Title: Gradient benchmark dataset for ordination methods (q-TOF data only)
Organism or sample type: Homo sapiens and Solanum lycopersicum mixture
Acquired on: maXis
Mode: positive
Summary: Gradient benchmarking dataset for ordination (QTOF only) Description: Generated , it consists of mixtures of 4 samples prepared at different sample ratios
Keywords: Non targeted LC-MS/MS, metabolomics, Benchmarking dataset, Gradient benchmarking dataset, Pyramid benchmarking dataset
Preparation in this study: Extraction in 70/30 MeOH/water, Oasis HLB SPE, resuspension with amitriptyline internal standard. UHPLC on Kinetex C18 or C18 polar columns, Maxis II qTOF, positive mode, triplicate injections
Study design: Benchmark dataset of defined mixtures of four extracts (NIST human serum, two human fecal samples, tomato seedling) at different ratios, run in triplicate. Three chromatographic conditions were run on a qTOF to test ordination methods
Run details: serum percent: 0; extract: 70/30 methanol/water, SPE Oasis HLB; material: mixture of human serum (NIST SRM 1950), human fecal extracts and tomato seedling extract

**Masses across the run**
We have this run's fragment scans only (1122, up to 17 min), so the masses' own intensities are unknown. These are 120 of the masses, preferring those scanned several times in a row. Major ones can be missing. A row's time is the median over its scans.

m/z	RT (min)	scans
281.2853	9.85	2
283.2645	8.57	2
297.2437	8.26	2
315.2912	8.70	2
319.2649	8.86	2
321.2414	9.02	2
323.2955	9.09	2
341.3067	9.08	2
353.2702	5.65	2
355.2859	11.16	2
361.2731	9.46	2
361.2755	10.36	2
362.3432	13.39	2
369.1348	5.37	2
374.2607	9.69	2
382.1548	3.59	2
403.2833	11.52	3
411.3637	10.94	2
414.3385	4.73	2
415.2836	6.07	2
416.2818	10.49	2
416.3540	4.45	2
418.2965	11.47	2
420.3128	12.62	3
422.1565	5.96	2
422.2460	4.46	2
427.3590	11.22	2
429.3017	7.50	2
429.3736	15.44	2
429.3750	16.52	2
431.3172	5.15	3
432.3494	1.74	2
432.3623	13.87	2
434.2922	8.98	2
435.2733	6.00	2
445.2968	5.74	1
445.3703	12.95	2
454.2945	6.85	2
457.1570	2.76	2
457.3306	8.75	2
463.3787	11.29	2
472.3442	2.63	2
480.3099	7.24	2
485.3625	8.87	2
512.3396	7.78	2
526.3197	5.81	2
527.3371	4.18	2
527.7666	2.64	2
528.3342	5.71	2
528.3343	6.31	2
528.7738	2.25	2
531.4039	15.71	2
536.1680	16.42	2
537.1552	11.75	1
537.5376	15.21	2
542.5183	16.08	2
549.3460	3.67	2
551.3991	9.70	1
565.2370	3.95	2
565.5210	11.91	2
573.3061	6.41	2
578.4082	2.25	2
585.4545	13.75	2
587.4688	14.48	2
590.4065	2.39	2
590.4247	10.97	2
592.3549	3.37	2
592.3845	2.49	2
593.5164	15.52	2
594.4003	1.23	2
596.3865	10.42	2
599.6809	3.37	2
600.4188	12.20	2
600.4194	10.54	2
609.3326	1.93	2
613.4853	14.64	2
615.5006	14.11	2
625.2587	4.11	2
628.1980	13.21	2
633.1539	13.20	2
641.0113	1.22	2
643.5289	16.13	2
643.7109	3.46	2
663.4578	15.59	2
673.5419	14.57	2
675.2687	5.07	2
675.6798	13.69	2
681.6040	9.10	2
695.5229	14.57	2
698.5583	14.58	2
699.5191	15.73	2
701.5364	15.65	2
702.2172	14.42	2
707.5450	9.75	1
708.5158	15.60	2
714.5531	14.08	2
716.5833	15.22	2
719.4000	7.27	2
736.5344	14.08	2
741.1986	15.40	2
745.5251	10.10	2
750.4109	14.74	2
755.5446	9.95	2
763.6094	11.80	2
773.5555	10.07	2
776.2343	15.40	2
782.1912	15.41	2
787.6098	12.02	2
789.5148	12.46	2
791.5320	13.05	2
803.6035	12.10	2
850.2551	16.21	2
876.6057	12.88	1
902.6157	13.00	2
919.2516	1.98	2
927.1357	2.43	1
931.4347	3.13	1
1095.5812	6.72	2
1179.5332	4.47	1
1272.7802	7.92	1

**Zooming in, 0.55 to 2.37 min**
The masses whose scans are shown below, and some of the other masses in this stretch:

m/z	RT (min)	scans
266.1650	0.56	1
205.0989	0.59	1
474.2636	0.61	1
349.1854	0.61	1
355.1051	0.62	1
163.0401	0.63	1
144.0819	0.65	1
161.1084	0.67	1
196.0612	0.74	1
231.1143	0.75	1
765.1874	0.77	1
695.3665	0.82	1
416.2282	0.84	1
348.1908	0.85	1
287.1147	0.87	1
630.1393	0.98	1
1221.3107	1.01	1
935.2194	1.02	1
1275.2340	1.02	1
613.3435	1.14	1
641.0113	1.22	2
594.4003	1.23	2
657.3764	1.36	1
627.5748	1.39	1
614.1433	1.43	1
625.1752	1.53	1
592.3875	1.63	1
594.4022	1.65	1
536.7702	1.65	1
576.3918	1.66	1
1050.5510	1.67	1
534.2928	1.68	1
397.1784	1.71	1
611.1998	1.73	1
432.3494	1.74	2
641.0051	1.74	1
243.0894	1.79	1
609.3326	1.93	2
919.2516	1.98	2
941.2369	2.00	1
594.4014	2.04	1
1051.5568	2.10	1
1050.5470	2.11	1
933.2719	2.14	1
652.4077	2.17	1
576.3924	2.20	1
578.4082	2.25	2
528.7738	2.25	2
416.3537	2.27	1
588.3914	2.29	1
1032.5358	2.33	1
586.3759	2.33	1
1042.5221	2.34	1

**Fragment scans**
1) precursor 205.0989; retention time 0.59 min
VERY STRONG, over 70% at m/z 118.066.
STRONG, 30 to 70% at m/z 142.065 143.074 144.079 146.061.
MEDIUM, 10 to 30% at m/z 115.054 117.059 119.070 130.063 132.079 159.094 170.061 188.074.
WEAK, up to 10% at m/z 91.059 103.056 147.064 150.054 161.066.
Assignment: Likely formula C11H12N2O2 ([M+H]+, ion C11H13N2O2+). This scan alone may not settle the call. (p = 0.91).
Peaks:
  m/z 115.054 C9H7+ (C2H6N2O2 lost)
  m/z 118.066 C8H8N+ (C3H5NO2 lost)
  m/z 142.065 C10H8N+ (CH5NO2 lost)
  m/z 143.074 C10H9N+•
  m/z 146.061 C9H8NO+ (C2H5NO lost)
  m/z 150.054 C8H8NO2+ (C3H5N lost)
  m/z 170.061 C11H8NO+ (H2O + NH3 lost)

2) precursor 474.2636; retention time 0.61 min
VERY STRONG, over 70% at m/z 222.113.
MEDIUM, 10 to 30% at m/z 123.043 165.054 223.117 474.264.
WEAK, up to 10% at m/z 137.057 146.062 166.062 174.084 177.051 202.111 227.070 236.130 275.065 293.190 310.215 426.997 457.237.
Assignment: Likely Di-dihydrocaffeoyl spermidine, O=C(CCc1ccc(O)c(O)c1)NCCCCNCCCNC(=O)CCc1ccc(O)c(O)c1 (C25H35N3O6, [M+H]+). (p = 0.75). Likely class: Phenols.
Candidates for C25H35N3O6 [M+H]+, with the chance of each:
  Di-dihydrocaffeoyl spermidine, O=C(CCc1ccc(O)c(O)c1)NCCCCNCCCNC(=O)CCc1ccc(O)c(O)c1 0.75
  NCCCCN(CCCNC(=O)CCc1ccc(O)c(O)c1)C(=O)CCc1ccc(O)c(O)c1 0.06
  NCCCNCCCCN(C(=O)CCc1ccc(O)c(O)c1)C(=O)CCc1ccc(O)c(O)c1 0.03
  NCCCN(CCCCNC(=O)CCc1ccc(O)c(O)c1)C(=O)CCc1ccc(O)c(O)c1 0.03
  none of these 0.13
Peaks:
  m/z 123.043 C7H7O2+ (*Cc1ccc(O)c(O)c1)
  m/z 165.054 C9H9O3+ (*C(=O)CCc1ccc(O)c(O)c1)
  m/z 177.051 C5H9N2O5+
  m/z 222.113 C12H16NO3+ (*CCCNC(=O)CCc1ccc(O)c(O)c1)
  m/z 293.190 C21H25O+
  m/z 474.264 C25H36N3O6+ precursor

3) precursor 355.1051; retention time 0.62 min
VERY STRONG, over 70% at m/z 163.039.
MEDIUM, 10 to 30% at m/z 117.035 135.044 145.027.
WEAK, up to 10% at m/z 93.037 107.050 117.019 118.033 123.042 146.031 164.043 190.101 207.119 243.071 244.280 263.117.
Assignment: Likely formula C16H18O9 ([M+H]+, ion C16H19O9+). This scan alone may not settle the call. (p = 0.72).
Candidates for C16H18O9 [M+H]+, with the chance of each:
  Chlorogenic Acid, O=C(C=Cc1ccc(O)c(O)c1)OC1CC(O)(C(=O)O)CC(O)C1O 0.09
  O=COC1(O)CC(O)C(O)C(OC(=O)C=Cc2ccc(O)c(O)c2)C1 0.05
  none of these 0.86
Peaks:
  m/z 135.044 C8H7O2+
  m/z 163.039 C9H7O3+

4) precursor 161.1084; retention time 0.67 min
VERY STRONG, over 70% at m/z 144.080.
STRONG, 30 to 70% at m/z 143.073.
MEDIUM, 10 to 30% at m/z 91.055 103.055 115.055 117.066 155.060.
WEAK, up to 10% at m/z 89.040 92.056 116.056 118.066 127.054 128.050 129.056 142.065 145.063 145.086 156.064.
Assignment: Likely Tryptamine, NCCc1c[nH]c2ccccc12 (C10H12N2, [M+H]+). (p = 0.83). Likely class: Indoles and derivatives.
Candidates for C10H12N2 [M+H]+, with the chance of each:
  Tryptamine, NCCc1c[nH]c2ccccc12 0.83
  none of these 0.17
Peaks:
  m/z 103.055 C8H7+ (C2H6N2 lost)
  m/z 115.055 C9H7+ (CH6N2 lost)
  m/z 143.073 C10H9N+•
  m/z 144.080 C10H10N+ (NH3 lost)

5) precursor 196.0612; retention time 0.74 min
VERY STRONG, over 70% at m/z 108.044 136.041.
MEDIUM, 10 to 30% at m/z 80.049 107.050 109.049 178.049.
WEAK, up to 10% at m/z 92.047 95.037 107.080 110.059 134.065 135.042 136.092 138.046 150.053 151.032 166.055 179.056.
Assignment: [M+H]+ of C9H9NO4: N-Acetyl Mesalazine, CC(=O)Nc1ccc(O)c(C(=O)O)c1. (p = 0.91). Likely class: Benzene and substituted derivatives. This scan alone may not settle the call.
Candidates for C9H9NO4 [M+H]+, with the chance of each:
  N-Acetyl Mesalazine, CC(=O)Nc1ccc(O)c(C(=O)O)c1 0.91
  none of these 0.09
Peaks:
  m/z 80.049 C5H6N+
  m/z 107.050 C7H7O+ (C2H3NO3 lost)
  m/z 108.044 C6H6NO+ (C3H4O3 lost)
  m/z 178.049 C9H8NO3+ (H2O lost)

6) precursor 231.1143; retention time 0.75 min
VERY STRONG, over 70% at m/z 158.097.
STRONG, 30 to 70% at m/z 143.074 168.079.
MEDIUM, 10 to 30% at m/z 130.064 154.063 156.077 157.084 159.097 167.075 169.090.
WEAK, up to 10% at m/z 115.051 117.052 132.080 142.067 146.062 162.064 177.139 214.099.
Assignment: Likely formula C13H14N2O2 ([M+H]+, ion C13H15N2O2+).

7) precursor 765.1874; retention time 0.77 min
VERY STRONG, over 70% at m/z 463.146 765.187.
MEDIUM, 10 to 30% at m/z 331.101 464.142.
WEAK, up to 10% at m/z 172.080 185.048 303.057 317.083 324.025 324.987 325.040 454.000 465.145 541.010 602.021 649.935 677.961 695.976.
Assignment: Likely formula C32H38O20 ([M+Na]+, ion C32H38NaO20+). This scan alone may not settle the call. (p = 0.75).
Candidates for C32H38O20 [M+Na]+, with the chance of each:
  Helicianeoide B, CC1OC(Oc2c(-c3ccc(O)c(O)c3)oc3cc(O)cc(O)c3c2=O)C(OC2OC(COC3OCC(O)C(O)C3O)C(O)C(O)C2O)C(O)C1O 0.14
  CC1OC(OCC2OC(Oc3c(-c4ccc(O)c(O)c4)oc4cc(O)cc(O)c4c3=O)C(OC3OCC(O)(CO)C3O)C(O)C2O)C(O)C(O)C1O 0.11
  quercetin 3-(2G-xylosylrutinoside), CC1OC(OCC2OC(Oc3c(-c4ccc(O)c(O)c4)oc4cc(O)cc(O)c4c3=O)C(OC3OCC(O)C(O)C3O)C(O)C2O)C(O)C(O)C1O 0.05
  CC1OC(OCC2OC(Oc3c(-c4ccc(O)c(O)c4)oc4cc(O)cc(O)c4c3=O)C(O)C(OC3OCC(O)C(O)C3O)C2O)C(O)C(O)C1O 0.04
  camellianoside, CC1OC(OCC2OC(Oc3c(-c4ccc(O)c(O)c4)oc4cc(O)cc(O)c4c3=O)C(O)C(O)C2O)C(O)C(OC2OCC(O)C(O)C2O)C1O 0.03
  none of these 0.63
Peaks:
  m/z 303.057 C8H15O12+
  m/z 317.083 C11H18NaO9+
  m/z 463.146 C19H27O13+
  m/z 464.142 C24H25NaO8+•
  m/z 765.187 C32H38NaO20+ precursor

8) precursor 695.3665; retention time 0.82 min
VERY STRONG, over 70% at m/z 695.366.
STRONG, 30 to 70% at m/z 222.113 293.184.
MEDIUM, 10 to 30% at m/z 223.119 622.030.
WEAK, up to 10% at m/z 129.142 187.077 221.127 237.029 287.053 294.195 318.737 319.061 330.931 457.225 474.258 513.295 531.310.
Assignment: Likely formula C37H50N4O9 ([M+H]+, ion C37H51N4O9+). (p = 0.74).
Candidates for C37H50N4O9 [M+H]+, with the chance of each:
  NCCCN(CCCCN(CCCNC(=O)CCc1ccc(O)c(O)c1)C(=O)CCc1ccc(O)c(O)c1)C(=O)CCc1ccc(O)c(O)c1 0.24
  O=C(CCc1ccc(O)c(O)c1)NCCCNCCCCN(CCCNC(=O)CCc1ccc(O)c(O)c1)C(=O)CCc1ccc(O)c(O)c1 (in silico) 0.11
  none of these 0.65
Peaks:
  m/z 222.113 C12H16NO3+
  m/z 287.053 C13H9N3O5+•
  m/z 294.195 C19H24N3+
  m/z 474.258 C25H36N3O6+
  m/z 695.366 C37H51N4O9+ precursor

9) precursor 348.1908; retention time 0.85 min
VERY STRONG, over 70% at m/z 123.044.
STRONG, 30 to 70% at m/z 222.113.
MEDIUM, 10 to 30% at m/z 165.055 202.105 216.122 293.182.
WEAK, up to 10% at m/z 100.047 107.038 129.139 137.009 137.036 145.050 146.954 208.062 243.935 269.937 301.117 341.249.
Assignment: By mass alone: 129.139 C7H17N2+.

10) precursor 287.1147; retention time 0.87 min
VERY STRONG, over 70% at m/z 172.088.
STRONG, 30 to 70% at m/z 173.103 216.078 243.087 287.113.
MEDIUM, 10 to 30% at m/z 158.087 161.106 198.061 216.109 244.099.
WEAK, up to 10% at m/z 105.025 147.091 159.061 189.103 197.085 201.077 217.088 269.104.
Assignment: Likely 10-(2-hydroxyethyl)-7,8-dimethylbenzo[g]pteridine-2,4-dione, Cc1cc2nc3c(=O)[nH]c(=O)nc-3n(CCO)c2cc1C (C14H14N4O3, [M+H]+). (p = 0.70). Likely class: Pteridines and derivatives.
Candidates for C14H14N4O3 [M+H]+, with the chance of each:
  10-(2-hydroxyethyl)-7,8-dimethylbenzo[g]pteridine-2,4-dione, Cc1cc2nc3c(=O)[nH]c(=O)nc-3n(CCO)c2cc1C 0.70
  none of these 0.30
Peaks:
  m/z 147.091 C9H11N2+
  m/z 172.088 C12H12O+•
  m/z 189.103 C11H13N2O+ (C3H2N2O2 lost)
  m/z 201.077 C10H9N4O+ (C4H6O2 lost)
  m/z 243.087 C12H11N4O2+ (C2H4O lost)
  m/z 269.104 C14H13N4O2+ (H2O lost)
  m/z 287.113 C14H15N4O3+ precursor

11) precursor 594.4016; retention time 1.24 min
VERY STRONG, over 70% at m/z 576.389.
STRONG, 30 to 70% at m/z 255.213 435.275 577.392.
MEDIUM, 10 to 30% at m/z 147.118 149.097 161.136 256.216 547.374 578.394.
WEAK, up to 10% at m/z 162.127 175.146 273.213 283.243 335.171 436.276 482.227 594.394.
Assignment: Tentative composition C33H56NO8+. This scan alone may not settle the call. (p = 0.90).
Peaks:
  m/z 147.118 C11H15+
  m/z 149.097 C10H13O+
  m/z 283.243 C21H31+
  m/z 335.171 C15H27O8+
  m/z 435.275 C25H39O6+
  m/z 576.389 C33H54NO7+ (H2O lost)
  m/z 594.394 C33H56NO8+ precursor

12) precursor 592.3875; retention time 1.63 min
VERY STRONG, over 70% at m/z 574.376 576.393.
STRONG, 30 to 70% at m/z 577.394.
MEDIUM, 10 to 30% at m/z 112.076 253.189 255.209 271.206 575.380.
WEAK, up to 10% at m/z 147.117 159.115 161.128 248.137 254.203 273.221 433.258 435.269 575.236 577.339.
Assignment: Likely formula C33H53NO8 ([M+H]+, ion C33H54NO8+).

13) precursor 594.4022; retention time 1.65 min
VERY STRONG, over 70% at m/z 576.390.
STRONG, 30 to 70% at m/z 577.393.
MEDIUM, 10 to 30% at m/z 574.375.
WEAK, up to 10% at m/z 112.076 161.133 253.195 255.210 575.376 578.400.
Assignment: Tentative composition C33H56NO8+. (p = 0.77).
Peaks:
  m/z 112.076 C6H10NO+
  m/z 255.210 C19H27+
  m/z 576.390 C33H54NO7+ (H2O lost)

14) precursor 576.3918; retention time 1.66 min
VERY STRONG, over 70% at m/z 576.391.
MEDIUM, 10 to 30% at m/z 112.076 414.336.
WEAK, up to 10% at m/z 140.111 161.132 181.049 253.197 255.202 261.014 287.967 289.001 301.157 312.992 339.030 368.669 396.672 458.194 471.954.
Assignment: Likely formula C33H53NO7 ([M+H]+, ion C33H54NO7+).

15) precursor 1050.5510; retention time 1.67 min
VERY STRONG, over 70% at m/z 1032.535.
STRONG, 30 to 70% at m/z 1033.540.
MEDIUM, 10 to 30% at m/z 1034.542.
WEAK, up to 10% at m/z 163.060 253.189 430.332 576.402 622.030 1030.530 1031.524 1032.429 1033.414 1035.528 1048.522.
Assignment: Likely formula C50H83NO22 ([M+H]+, ion C50H84NO22+). This scan alone may not settle the call. (p = 0.87).
Candidates for C50H83NO22 [M+H]+, with the chance of each:
  Lycoperoside H, CC1CNC2C(C)C3C(CC4C5CCC6CC(OC7OC(CO)C(OC8OC(CO)C(O)C(OC9OCC(O)C(O)C9O)C8OC8OC(CO)C(O)C(O)C8O)C(O)C7O)CCC6(C)C5CCC43C)OC2(O)C1 0.15
  CC1CNC2(OC3CC4C5CCC6CC(OC7OC(CO)C(OC8OC(CO)C(O)C(OC9OCC(O)C(O)C9O)C8OC8OC(CO)C(O)C(O)C8O)C(O)C7O)CCC6(C)C5CCC4(C)C3C2C)C(O)C1 (in silico) 0.12
  none of these 0.73
Peaks:
  m/z 1032.535 C50H82NO21+ (H2O lost)

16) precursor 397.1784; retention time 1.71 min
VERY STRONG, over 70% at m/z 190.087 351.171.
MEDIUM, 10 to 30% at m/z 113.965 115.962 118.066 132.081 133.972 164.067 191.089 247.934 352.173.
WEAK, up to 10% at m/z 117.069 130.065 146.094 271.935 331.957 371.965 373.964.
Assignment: Tentatively Benazeprilat, O=C(O)CN1C(=O)C(NC(CCc2ccccc2)C(=O)O)CCc2ccccc21 or a related isomer (C22H24N2O5, [M+H]+). (p = 0.68).
Peaks:
  m/z 118.066 C8H8N+
  m/z 130.065 C9H8N+
  m/z 132.081 C9H10N+
  m/z 190.087 C11H12NO2+
  m/z 351.171 C21H23N2O3+ (CH2O2 lost)

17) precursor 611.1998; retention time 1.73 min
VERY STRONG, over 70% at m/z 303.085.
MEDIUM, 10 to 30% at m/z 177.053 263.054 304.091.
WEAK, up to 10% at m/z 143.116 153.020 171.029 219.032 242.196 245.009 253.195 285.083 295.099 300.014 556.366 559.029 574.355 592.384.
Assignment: Ion formula C28H35O15+; adduct and structure open.

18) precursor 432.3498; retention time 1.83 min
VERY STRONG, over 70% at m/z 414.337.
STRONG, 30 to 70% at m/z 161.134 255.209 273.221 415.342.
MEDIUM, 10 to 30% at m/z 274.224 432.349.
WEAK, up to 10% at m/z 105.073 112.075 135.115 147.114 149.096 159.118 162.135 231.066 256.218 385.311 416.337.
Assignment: Likely formula C27H45NO3 ([M+H]+, ion C27H46NO3+). This scan alone may not settle the call. (p = 0.89).
Candidates for C27H45NO3 [M+H]+, with the chance of each:
  CC1CNC2C(C)C3C(CC4C5CCC6CC(O)CCC6(C)C5CCC43C)OC2(O)C1 0.28
  CC1CNC2(CC1O)OC1CC3C4CCC5CC(O)CCC5(C)C4CCC3(C)C1C2C 0.05
  Peimine, CC1CCC2N(C1)CC1C3CC4C(CC(O)C5CC(O)CCC54C)C3CCC1C2(C)O 0.03
  none of these 0.64
Peaks:
  m/z 149.096 C10H13O+
  m/z 161.134 C12H17+
  m/z 273.221 C19H29O+
  m/z 385.311 C26H41O2+ (CH5NO lost)
  m/z 414.337 C27H44NO2+ (H2O lost)
  m/z 432.349 C27H46NO3+ precursor

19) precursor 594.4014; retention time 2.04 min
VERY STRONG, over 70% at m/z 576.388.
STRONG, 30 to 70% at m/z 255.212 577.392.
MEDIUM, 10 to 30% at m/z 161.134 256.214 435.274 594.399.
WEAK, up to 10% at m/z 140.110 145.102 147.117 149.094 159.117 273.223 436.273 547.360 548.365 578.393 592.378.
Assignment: Losses from the precursor: H2O to 576.388. By mass alone: 147.117 C11H15+, 145.102 C11H13+.

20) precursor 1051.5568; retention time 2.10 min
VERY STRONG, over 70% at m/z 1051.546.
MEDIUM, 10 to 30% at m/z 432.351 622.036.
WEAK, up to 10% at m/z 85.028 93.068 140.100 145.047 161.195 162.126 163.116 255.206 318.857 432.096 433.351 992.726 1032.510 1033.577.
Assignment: Tentative composition C50H84NO22+. The selected precursor is its M+1 isotope peak.

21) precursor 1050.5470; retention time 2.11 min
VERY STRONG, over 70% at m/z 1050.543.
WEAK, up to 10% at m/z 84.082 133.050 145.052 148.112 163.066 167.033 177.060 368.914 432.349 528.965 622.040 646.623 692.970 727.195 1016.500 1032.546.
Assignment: Tentative composition C50H84NO22+. This scan alone may not settle the call.

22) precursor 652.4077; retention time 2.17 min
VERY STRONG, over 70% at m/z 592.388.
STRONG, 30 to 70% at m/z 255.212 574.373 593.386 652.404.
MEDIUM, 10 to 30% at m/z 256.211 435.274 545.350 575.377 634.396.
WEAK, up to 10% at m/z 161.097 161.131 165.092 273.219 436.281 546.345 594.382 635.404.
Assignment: Likely formula C35H57NO10 ([M+H]+, ion C35H58NO10+). (p = 0.86).
Candidates for C35H57NO10 [M+H]+, with the chance of each:
  CC(=O)OC1CC(CO)CNC12OC1CC3C4CCC5CC(OC6OC(CO)C(O)C(O)C6O)CCC5(C)C4CCC3(C)C1C2C (in silico) 0.21
  none of these 0.79
Peaks:
  m/z 161.097 C11H13O+
  m/z 255.212 C19H27+
  m/z 435.274 C25H39O6+
  m/z 545.350 C32H49O7+
  m/z 546.345 C31H48NO7+
  m/z 574.373 C33H52NO7+ (C2H6O3 lost)
  m/z 592.388 C33H54NO8+ (C2H4O2 lost)
  m/z 634.396 C35H56NO9+ (H2O lost)
  m/z 652.404 C35H58NO10+ precursor

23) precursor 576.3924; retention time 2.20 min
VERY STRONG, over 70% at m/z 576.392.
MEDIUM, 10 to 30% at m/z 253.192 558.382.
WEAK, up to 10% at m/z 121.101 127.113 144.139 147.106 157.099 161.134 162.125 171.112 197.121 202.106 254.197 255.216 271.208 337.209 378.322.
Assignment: Ion formula C33H54NO7+; adduct and structure open. This scan alone may not settle the call.

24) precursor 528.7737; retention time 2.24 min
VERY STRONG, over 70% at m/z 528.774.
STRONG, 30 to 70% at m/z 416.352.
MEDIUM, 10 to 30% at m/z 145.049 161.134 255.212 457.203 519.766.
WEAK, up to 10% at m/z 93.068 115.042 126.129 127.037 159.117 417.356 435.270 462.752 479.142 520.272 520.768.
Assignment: By mass alone: 159.117 C12H15+.

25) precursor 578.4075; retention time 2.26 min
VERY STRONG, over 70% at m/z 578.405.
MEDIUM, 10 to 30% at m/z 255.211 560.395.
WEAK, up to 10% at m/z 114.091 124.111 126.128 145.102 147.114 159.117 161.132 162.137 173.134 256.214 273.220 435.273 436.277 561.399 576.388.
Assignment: Likely CC1CCC2(NC1)OC1CC3C4CCC5CC(OC6OC(CO)C(O)C(O)C6O)CCC5(C)C4CCC3(C)C1C2C or a close isomer (C33H55NO7, [M+H]+). (p = 0.71).
Peaks:
  m/z 114.091 C6H12NO+
  m/z 126.128 C8H16N+
  m/z 159.117 C12H15+
  m/z 161.132 C12H17+
  m/z 255.211 C19H27+
  m/z 273.220 C19H29O+
  m/z 435.273 C25H39O6+
  m/z 560.395 C33H54NO6+ (H2O lost)
  m/z 578.405 C33H56NO7+ precursor

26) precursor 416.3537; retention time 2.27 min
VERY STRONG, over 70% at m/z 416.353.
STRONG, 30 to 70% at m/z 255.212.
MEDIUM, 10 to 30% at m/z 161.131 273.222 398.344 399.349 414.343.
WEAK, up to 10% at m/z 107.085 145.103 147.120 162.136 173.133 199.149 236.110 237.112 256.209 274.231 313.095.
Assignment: [M+H]+ of C27H45NO2; best candidate, uncertain: Tomatidine, CC1CCC2(NC1)OC1CC3C4CCC5CC(O)CCC5(C)C4CCC3(C)C1C2C. This scan alone may not settle the call. (p = 0.52).
Candidates for C27H45NO2 [M+H]+, with the chance of each:
  Tomatidine, CC1CCC2(NC1)OC1CC3C4CCC5CC(O)CCC5(C)C4CCC3(C)C1C2C 0.52
  C=C(CN)CCC1OC2CC3C4CCC5CC(O)CCC5(C)C4CCC3(C)C2C1C 0.03
  none of these 0.45
Peaks:
  m/z 107.085 C8H11+
  m/z 173.133 C13H17+
  m/z 199.149 C15H19+
  m/z 255.212 C19H27+
  m/z 273.222 C19H29O+
  m/z 398.344 C27H44NO+ (H2O lost)
  m/z 416.353 C27H46NO2+ precursor

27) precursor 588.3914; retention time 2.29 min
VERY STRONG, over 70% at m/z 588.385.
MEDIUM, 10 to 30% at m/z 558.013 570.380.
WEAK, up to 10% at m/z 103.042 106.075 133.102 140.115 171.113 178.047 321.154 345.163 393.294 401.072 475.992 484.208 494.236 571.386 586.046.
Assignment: Losses from the precursor: H2O to 570.380. By mass alone: 133.102 C10H13+.

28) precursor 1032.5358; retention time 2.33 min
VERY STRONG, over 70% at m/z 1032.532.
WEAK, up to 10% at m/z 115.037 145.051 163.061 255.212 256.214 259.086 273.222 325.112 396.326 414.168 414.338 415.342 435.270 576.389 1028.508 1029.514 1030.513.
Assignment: Likely formula C50H81NO21 ([M+H]+, ion C50H82NO21+). (p = 0.71).
Candidates for C50H81NO21 [M+H]+, with the chance of each:
  CC1CCC2(C)C(=NC1)OC1CC3C4CCC5CC(OC6OC(CO)C(OC7OC(CO)C(O)C(OC8OCC(O)C(O)C8O)C7OC7OC(CO)C(O)C(O)C7O)C(O)C6O)CCC5(C)C4CCC3(C)C12 0.06
  CC1CCC2=[N+](C1)C1([O-])CC3C4CCC5CC(OC6OC(CO)C(OC7OC(CO)C(O)C(OC8OCC(O)C(O)C8O)C7OC7OC(CO)C(O)C(O)C7O)C(O)C6O)CCC5(C)C4CCC3(C)C1C2C 0.05
  none of these 0.89
Peaks:
  m/z 163.061 C6H11O5+
  m/z 255.212 C19H27+
  m/z 259.086 C14H13NO4+•
  m/z 273.222 C19H29O+
  m/z 325.112 C12H21O10+
  m/z 396.326 C27H42NO+
  m/z 414.338 C27H44NO2+
  m/z 435.270 C32H35O+
  m/z 576.389 C33H54NO7+
  m/z 1032.532 C50H82NO21+ precursor

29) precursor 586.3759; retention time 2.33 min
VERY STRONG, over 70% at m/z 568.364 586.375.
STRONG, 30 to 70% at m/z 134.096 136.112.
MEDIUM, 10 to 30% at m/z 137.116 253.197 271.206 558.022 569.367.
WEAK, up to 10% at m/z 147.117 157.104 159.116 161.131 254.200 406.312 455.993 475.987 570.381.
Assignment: Likely formula C34H51NO7 ([M+H]+, ion C34H52NO7+). This scan alone may not settle the call. (p = 0.72).
Peaks:
  m/z 134.096 C9H12N+
  m/z 136.112 C9H14N+
  m/z 147.117 C11H15+
  m/z 159.116 C12H15+
  m/z 271.206 C19H27O+
  m/z 406.312 C28H40NO+
  m/z 568.364 C34H50NO6+ (H2O lost)
  m/z 586.375 C34H52NO7+ precursor

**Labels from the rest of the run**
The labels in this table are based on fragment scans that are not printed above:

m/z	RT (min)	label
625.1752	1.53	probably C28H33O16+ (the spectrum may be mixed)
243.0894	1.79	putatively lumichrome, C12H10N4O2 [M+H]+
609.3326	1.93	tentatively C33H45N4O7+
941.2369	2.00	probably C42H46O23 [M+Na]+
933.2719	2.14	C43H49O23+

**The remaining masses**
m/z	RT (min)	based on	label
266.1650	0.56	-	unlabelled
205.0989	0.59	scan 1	probably C11H12N2O2 [M+H]+
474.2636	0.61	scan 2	likely Di-dihydrocaffeoyl spermidine, C25H35N3O6 [M+H]+
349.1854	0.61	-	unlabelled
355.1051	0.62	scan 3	probably C16H18O9 [M+H]+
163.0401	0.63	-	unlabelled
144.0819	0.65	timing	probably [M+H-NH3]+ of the molecule that gives 161.1084 (likely Tryptamine)
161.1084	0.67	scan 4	likely Tryptamine, C10H12N2 [M+H]+
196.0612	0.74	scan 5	likely N-Acetyl Mesalazine, C9H9NO4 [M+H]+
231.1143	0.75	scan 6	probably C13H14N2O2 [M+H]+
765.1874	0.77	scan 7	probably C32H38O20 [M+Na]+
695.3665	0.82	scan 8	probably C37H50N4O9 [M+H]+
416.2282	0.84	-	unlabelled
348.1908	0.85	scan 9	unlabelled
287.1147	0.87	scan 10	likely 10-(2-hydroxyethyl)-7,8-dimethylbenzo[g]pteridine-2,4-dione, C14H14N4O3 [M+H]+
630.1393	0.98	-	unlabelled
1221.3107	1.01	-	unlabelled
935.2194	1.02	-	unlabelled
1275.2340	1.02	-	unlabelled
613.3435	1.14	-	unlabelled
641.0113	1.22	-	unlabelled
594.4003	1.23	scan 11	tentatively C33H56NO8+
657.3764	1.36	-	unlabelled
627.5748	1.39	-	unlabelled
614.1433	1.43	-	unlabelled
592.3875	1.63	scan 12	probably C33H53NO8 [M+H]+
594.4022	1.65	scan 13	tentatively C33H56NO8+
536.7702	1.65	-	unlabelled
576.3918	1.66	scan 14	probably C33H53NO7 [M+H]+
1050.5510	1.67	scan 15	probably C50H83NO22 [M+H]+
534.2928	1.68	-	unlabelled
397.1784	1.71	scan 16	tentatively Benazeprilat or an isomer, C22H24N2O5 [M+H]+
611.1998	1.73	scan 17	probably C28H35O15+
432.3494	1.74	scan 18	probably C27H45NO3 [M+H]+
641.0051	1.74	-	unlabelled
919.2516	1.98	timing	probably [M+H]+ of the molecule that gives 941.2369 (C42H46O23)
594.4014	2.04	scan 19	unlabelled
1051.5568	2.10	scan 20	perhaps an isotope peak of C50H84NO22+
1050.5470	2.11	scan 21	tentatively C50H84NO22+
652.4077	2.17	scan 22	probably C35H57NO10 [M+H]+
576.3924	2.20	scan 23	probably C33H54NO7+
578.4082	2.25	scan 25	likely CC1CCC2(NC1)OC1CC3C4CCC5CC(OC6OC(CO)C(O)C(O)C6O)CCC5(C)C4CCC3(C)C1C2C or an isomer, C33H55NO7 [M+H]+
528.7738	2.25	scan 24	unlabelled
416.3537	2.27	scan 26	tentatively Tomatidine, C27H45NO2 [M+H]+
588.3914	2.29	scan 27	unlabelled
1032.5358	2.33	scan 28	probably C50H81NO21 [M+H]+
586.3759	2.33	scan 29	probably C34H51NO7 [M+H]+
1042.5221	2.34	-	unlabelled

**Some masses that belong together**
- At 0.67 min, 2 masses probably come from one molecule, likely Tryptamine (C10H12N2): 161.1084 [M+H]+ and 144.0819 [M+H-NH3]+.
- At 2.00 min, 2 masses probably come from one molecule, C42H46O23: 941.2369 [M+Na]+ and 919.2516 [M+H]+.